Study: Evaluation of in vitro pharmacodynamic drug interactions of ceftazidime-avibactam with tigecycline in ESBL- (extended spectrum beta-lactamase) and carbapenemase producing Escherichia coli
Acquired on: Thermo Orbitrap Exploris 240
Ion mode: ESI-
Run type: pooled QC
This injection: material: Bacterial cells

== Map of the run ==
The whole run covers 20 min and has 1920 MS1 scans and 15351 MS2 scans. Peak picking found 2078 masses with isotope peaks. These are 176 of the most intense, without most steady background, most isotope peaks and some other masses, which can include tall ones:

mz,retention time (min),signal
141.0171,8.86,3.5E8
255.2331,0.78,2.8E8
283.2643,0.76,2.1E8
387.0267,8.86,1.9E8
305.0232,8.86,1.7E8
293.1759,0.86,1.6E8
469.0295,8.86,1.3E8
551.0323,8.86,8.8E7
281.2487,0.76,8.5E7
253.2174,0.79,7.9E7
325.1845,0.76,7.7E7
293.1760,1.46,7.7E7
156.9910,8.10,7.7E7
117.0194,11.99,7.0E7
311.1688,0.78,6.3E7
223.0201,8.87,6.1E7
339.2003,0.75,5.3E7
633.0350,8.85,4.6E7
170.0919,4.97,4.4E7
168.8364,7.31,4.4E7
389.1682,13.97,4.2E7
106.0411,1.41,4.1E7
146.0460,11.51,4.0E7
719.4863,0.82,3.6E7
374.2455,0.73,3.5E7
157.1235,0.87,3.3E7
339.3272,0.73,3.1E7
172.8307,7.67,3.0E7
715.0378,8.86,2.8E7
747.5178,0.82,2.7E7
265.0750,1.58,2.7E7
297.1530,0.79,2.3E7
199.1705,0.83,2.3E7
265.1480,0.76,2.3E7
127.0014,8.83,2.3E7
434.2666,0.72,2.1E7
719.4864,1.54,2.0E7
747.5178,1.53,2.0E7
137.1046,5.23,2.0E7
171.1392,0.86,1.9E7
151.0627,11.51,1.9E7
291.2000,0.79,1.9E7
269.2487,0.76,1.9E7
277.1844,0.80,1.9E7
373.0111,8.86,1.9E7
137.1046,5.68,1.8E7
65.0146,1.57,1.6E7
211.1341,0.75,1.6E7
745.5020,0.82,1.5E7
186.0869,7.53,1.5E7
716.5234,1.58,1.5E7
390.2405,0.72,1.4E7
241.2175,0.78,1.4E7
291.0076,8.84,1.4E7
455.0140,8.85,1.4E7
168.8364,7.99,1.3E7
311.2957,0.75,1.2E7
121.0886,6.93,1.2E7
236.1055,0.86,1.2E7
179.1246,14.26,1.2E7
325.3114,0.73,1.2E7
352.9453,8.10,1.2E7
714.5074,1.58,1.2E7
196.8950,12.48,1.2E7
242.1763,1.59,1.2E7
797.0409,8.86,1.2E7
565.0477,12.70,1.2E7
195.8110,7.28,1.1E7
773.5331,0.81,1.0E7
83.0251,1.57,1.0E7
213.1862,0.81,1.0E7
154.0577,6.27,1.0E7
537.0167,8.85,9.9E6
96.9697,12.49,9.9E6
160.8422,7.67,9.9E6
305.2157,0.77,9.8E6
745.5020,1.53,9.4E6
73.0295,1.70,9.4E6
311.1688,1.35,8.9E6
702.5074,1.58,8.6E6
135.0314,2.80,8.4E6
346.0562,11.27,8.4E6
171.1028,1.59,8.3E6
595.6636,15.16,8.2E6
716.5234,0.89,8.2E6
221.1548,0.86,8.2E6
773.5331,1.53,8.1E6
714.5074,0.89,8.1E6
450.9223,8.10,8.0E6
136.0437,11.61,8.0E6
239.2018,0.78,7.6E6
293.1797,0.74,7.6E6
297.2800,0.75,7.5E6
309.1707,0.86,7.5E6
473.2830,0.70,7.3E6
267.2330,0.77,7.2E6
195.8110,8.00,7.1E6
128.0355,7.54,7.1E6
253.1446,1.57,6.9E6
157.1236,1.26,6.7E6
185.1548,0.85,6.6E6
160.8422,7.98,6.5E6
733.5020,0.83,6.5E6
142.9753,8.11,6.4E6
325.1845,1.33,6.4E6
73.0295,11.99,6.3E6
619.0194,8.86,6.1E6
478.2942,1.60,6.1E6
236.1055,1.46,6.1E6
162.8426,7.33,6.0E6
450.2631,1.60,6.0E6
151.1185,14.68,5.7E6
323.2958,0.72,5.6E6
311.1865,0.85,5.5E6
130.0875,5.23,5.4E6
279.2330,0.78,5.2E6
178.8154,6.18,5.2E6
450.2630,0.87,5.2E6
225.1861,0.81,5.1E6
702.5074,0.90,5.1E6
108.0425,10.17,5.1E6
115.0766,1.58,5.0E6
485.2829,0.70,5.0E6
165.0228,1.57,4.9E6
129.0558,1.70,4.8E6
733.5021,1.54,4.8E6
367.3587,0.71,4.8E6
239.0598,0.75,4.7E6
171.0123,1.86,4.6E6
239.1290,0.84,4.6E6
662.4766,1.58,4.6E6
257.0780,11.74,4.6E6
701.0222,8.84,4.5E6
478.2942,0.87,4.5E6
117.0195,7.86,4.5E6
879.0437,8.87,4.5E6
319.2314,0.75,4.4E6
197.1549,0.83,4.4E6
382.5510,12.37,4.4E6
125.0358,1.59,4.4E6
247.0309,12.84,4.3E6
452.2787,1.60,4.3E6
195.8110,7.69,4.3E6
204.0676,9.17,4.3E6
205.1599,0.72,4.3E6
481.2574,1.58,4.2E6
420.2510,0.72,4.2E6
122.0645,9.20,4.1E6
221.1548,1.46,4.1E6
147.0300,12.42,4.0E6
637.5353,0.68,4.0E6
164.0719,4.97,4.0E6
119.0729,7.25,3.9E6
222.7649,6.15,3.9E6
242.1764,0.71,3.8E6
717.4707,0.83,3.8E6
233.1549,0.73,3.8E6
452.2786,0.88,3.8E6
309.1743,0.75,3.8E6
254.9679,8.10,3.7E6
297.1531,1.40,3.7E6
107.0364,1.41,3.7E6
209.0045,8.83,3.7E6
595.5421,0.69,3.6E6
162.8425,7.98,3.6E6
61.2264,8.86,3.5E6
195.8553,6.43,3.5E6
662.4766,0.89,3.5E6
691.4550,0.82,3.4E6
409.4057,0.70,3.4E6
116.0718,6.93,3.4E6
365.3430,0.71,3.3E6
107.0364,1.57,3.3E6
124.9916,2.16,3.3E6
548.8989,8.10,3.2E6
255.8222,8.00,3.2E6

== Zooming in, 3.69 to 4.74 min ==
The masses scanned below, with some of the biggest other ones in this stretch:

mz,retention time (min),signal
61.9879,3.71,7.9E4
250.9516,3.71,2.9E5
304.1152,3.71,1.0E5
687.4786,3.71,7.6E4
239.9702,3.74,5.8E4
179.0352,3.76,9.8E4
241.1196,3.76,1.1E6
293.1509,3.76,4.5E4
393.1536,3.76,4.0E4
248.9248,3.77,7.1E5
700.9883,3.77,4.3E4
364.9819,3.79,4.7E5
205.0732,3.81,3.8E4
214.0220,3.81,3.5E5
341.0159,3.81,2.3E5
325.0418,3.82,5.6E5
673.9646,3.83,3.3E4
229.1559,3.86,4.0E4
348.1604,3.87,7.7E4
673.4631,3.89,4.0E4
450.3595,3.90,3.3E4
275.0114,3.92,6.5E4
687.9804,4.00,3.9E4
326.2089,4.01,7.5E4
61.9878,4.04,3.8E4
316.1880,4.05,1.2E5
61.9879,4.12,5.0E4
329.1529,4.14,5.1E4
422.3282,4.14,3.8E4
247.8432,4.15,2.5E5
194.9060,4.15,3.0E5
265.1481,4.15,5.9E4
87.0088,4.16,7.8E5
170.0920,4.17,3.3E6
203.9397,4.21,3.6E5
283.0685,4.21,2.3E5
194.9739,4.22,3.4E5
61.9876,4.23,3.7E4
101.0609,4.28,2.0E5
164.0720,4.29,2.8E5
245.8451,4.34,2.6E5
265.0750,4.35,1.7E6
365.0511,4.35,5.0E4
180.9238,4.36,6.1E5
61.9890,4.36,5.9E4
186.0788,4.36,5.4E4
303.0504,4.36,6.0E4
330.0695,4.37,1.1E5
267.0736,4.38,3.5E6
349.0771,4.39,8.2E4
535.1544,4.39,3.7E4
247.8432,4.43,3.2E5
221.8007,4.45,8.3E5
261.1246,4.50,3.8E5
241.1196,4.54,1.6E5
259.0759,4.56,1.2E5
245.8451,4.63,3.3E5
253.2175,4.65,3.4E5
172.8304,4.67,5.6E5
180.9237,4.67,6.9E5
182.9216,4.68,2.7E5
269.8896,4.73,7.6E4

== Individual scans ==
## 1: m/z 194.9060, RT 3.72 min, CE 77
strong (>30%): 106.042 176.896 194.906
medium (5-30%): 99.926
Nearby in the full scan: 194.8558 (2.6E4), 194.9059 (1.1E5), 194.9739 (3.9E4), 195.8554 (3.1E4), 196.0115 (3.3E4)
Reads as inorganic or metal-containing ion. (p = 0.80)

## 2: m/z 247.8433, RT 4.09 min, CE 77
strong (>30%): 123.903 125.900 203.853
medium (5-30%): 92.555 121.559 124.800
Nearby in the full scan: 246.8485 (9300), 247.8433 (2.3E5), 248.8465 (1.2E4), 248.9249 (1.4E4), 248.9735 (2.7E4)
Reads as inorganic or metal-containing ion. (p = 0.80)

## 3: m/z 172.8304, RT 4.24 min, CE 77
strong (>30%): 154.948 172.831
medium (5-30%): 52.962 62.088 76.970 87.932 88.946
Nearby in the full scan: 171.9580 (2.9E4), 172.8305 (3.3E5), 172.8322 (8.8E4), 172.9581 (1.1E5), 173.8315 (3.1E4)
Reads as inorganic or metal-containing ion. (p = 0.65)

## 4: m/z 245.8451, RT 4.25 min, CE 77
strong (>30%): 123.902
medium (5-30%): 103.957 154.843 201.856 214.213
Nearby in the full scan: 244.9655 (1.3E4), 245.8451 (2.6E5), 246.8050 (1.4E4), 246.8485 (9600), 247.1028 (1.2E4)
Reads as inorganic or metal-containing ion. (p = 0.80)

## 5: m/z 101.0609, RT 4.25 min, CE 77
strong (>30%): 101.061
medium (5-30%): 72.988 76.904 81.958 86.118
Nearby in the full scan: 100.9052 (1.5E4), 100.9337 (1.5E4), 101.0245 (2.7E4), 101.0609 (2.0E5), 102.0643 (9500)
Composition C5H9O2-; not identified further.

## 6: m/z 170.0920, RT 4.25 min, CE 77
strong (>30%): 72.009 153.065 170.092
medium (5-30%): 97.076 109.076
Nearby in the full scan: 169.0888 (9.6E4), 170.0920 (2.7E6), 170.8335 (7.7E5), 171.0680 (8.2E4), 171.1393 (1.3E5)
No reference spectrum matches. No confident formula. Losses from the precursor: NH3 to 153.065.

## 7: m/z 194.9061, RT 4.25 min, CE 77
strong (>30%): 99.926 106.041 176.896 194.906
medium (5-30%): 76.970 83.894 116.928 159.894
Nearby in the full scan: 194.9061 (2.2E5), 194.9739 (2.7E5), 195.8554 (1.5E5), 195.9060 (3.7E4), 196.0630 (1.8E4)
Reads as inorganic or metal-containing ion. (p = 0.80) The spectrum may be mixed.

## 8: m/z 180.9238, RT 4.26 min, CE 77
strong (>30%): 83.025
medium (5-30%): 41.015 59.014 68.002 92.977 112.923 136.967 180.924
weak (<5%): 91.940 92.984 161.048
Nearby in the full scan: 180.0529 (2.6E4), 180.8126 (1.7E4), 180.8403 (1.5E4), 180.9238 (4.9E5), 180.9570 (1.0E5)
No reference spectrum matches. No confident formula.

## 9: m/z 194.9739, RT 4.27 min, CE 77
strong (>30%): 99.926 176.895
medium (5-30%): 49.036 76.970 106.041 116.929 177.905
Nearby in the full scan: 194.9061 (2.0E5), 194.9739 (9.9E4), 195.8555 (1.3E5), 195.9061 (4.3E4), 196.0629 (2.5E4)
Reads as inorganic or metal-containing ion. (p = 0.80) The spectrum may be mixed.

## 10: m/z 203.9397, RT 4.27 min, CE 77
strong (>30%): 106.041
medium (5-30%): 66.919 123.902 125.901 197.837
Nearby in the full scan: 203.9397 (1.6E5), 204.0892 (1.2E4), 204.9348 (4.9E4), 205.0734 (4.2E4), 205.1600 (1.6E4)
Reads as inorganic or metal-containing ion. (p = 0.65)

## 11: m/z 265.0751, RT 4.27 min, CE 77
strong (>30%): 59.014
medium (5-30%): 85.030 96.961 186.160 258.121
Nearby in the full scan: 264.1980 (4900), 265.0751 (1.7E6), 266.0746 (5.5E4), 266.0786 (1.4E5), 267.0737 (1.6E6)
Likely formula C10H18O6S ([M-H]-, ion C10H17O6S-). A better scan would help confirm this. (p = 0.74).
Peak formulas, by exact mass: 96.961 = HO4S- | 85.030 = C4H5O2- | 59.014 = C2H3O2-

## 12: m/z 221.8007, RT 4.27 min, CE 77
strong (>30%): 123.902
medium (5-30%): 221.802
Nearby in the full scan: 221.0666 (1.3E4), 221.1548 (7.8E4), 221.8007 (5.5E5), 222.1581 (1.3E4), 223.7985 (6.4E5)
Reads as inorganic or metal-containing ion. (p = 0.65)

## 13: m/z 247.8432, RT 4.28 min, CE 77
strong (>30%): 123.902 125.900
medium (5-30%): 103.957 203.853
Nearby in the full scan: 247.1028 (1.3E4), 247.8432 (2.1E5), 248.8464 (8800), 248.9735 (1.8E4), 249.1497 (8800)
Reads as inorganic or metal-containing ion. (p = 0.80)

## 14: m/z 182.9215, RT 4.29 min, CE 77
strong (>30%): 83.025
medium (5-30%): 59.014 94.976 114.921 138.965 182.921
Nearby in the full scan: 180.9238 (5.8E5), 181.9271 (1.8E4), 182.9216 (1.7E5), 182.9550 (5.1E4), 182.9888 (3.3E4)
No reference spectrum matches. No confident formula.

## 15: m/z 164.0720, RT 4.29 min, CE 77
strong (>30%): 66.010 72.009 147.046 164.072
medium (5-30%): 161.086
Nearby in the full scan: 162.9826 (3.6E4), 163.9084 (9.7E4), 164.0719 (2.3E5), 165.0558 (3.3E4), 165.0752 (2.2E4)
Tentatively Phenylalanine, NC(Cc1ccccc1)C(=O)O or a related isomer (C9H11NO2, [M-H]-). (p = 0.52).
Ranked candidates for C9H11NO2 [M-H]-: Phenylalanine, NC(Cc1ccccc1)C(=O)O, p=0.47 | none of these, p=0.53
Peak formulas, by exact mass: 164.072 = C9H10NO2- (precursor) | 147.046 = C9H7O2- (NH3 lost) | 72.009 = C2H2NO2- (C7H8 lost)

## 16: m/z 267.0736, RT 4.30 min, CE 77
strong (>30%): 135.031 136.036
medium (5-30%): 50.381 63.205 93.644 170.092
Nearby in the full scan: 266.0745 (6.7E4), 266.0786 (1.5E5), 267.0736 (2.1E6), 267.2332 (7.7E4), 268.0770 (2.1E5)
[M-H]- of C10H12N4O5; best candidate, uncertain: Inosine, O=c1nc[nH]c2c1ncn2C1OC(CO)C(O)C1O. (p = 0.53).
Ranked candidates for C10H12N4O5 [M-H]-: Inosine, O=c1nc[nH]c2c1ncn2C1OC(CO)C(O)C1O, p=0.53 | Allopurinol riboside, OCC1OC(n2ncc3c(O)ncnc32)C(O)C1O, p=0.12 | 2-(hydroxymethyl)-5-(7H-purin-6-yloxy)oxolane-3,4-diol, OCC1OC(Oc2ncnc3nc[nH]c23)C(O)C1O, p=0.05 | 2-(6-hydroxypurin-9-yl)oxane-3,4,5-triol, Oc1ncnc2c1ncn2C1OCC(O)C(O)C1O, p=0.04 | 2-(hydroxymethyl)-5-(2-hydroxypurin-9-yl)oxolane-3,4-diol, O=c1nc2c(c[nH]1)ncn2C1OC(CO)C(O)C1O, p=0.03 | none of these, p=0.23
Peak formulas, by exact mass: 135.031 = C5H3N4O-

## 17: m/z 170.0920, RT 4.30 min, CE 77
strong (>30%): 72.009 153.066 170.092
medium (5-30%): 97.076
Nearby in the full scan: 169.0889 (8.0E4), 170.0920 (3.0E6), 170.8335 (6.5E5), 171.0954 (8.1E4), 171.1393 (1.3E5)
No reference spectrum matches. No confident formula. Losses from the precursor: NH3 to 153.066.

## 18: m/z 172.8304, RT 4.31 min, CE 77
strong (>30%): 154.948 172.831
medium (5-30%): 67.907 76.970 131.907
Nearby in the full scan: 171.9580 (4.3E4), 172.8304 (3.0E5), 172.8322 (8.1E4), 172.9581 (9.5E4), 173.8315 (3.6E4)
Reads as inorganic or metal-containing ion. (p = 0.65)

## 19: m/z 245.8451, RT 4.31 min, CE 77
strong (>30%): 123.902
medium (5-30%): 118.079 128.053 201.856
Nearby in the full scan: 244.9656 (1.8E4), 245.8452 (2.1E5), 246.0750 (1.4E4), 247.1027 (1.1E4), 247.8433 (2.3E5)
Reads as inorganic or metal-containing ion. (p = 0.65)

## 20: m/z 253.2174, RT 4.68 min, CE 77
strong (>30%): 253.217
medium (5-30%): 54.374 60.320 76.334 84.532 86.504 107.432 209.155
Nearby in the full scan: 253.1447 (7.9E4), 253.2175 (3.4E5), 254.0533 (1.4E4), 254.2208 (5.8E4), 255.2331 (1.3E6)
Composition C16H29O2-; not identified further. A better scan would help confirm this.

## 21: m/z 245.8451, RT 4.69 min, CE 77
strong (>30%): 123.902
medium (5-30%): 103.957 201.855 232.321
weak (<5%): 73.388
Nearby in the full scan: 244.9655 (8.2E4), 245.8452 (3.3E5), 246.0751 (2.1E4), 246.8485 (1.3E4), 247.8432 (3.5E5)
Reads as inorganic or metal-containing ion. (p = 0.80)

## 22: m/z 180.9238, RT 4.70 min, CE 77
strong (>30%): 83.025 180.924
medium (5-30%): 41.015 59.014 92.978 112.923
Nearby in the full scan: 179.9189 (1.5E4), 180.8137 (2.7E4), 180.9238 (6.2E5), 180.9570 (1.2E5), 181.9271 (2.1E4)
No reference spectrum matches. No confident formula.

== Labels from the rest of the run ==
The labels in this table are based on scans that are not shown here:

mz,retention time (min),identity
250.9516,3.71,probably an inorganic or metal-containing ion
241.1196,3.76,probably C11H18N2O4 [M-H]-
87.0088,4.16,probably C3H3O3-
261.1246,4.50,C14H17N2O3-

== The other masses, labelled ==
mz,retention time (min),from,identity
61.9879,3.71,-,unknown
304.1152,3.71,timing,probably [M+NO3]- of the molecule that gives 241.1196 (C11H18N2O4)
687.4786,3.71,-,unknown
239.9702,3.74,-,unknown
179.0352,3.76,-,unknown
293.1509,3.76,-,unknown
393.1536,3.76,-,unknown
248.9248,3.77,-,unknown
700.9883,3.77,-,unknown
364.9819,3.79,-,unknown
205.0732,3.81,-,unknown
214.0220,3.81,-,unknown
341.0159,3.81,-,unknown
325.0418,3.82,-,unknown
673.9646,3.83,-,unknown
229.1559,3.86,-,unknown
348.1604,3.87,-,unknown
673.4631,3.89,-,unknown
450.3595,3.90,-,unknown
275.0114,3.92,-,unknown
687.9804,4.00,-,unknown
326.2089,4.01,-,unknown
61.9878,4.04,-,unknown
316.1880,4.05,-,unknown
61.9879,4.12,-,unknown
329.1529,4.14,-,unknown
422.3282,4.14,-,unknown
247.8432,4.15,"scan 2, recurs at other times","probably an inorganic or metal-containing ion (perhaps background, or a peak's tail)"
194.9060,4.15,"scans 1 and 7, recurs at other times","probably an inorganic or metal-containing ion (perhaps background, or a peak's tail)"
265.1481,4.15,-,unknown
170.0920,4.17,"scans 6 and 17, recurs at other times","unknown (perhaps background, or a peak's tail)"
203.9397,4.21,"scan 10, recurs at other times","probably an inorganic or metal-containing ion (perhaps background, or a peak's tail)"
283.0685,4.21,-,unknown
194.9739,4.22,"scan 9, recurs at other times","probably an inorganic or metal-containing ion (perhaps background, or a peak's tail)"
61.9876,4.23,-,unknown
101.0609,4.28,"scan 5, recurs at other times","probably C5H9O2- (perhaps background, or a peak's tail)"
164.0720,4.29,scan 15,"tentatively Phenylalanine or an isomer, C9H11NO2 [M-H]-"
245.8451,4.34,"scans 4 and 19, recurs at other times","probably an inorganic or metal-containing ion (perhaps background, or a peak's tail)"
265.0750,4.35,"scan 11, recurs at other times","probably C10H18O6S [M-H]- (perhaps background, or a peak's tail)"
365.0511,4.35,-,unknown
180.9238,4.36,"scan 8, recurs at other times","unknown (perhaps background, or a peak's tail)"
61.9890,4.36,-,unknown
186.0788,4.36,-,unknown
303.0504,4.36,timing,probably [M+Cl]- of the molecule that gives 267.0736 (tentatively Inosine)
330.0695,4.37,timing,probably [M+NO3]- of the molecule that gives 267.0736 (tentatively Inosine)
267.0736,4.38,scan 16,"tentatively Inosine, C10H12N4O5 [M-H]-"
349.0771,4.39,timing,probably [M-H+CH3COONa]- of the molecule that gives 267.0736 (tentatively Inosine)
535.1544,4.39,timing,probably [2M-H]- of the molecule that gives 267.0736 (tentatively Inosine)
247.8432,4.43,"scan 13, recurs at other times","probably an inorganic or metal-containing ion (perhaps background, or a peak's tail)"
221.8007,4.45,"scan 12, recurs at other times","probably an inorganic or metal-containing ion (perhaps background, or a peak's tail)"
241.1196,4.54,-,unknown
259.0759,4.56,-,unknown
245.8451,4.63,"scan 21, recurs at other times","probably an inorganic or metal-containing ion (perhaps background, or a peak's tail)"
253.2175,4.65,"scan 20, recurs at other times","probably C16H29O2- (perhaps background, or a peak's tail)"
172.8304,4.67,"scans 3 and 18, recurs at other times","probably an inorganic or metal-containing ion (perhaps background, or a peak's tail)"
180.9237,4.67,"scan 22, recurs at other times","unknown (perhaps background, or a peak's tail)"
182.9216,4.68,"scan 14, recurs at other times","unknown (perhaps background, or a peak's tail)"
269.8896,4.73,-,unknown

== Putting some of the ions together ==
- At 3.76 min, 2 masses probably come from one molecule, C11H18N2O4: 241.1196 [M-H]- and 304.1152 [M+NO3]-.
- At 4.38 min, 5 masses probably come from one molecule, tentatively Inosine (C10H12N4O5): 267.0736 [M-H]-, 303.0504 [M+Cl]-, 330.0695 [M+NO3]-, 349.0771 [M-H+CH3COONa]- and 535.1544 [2M-H]-.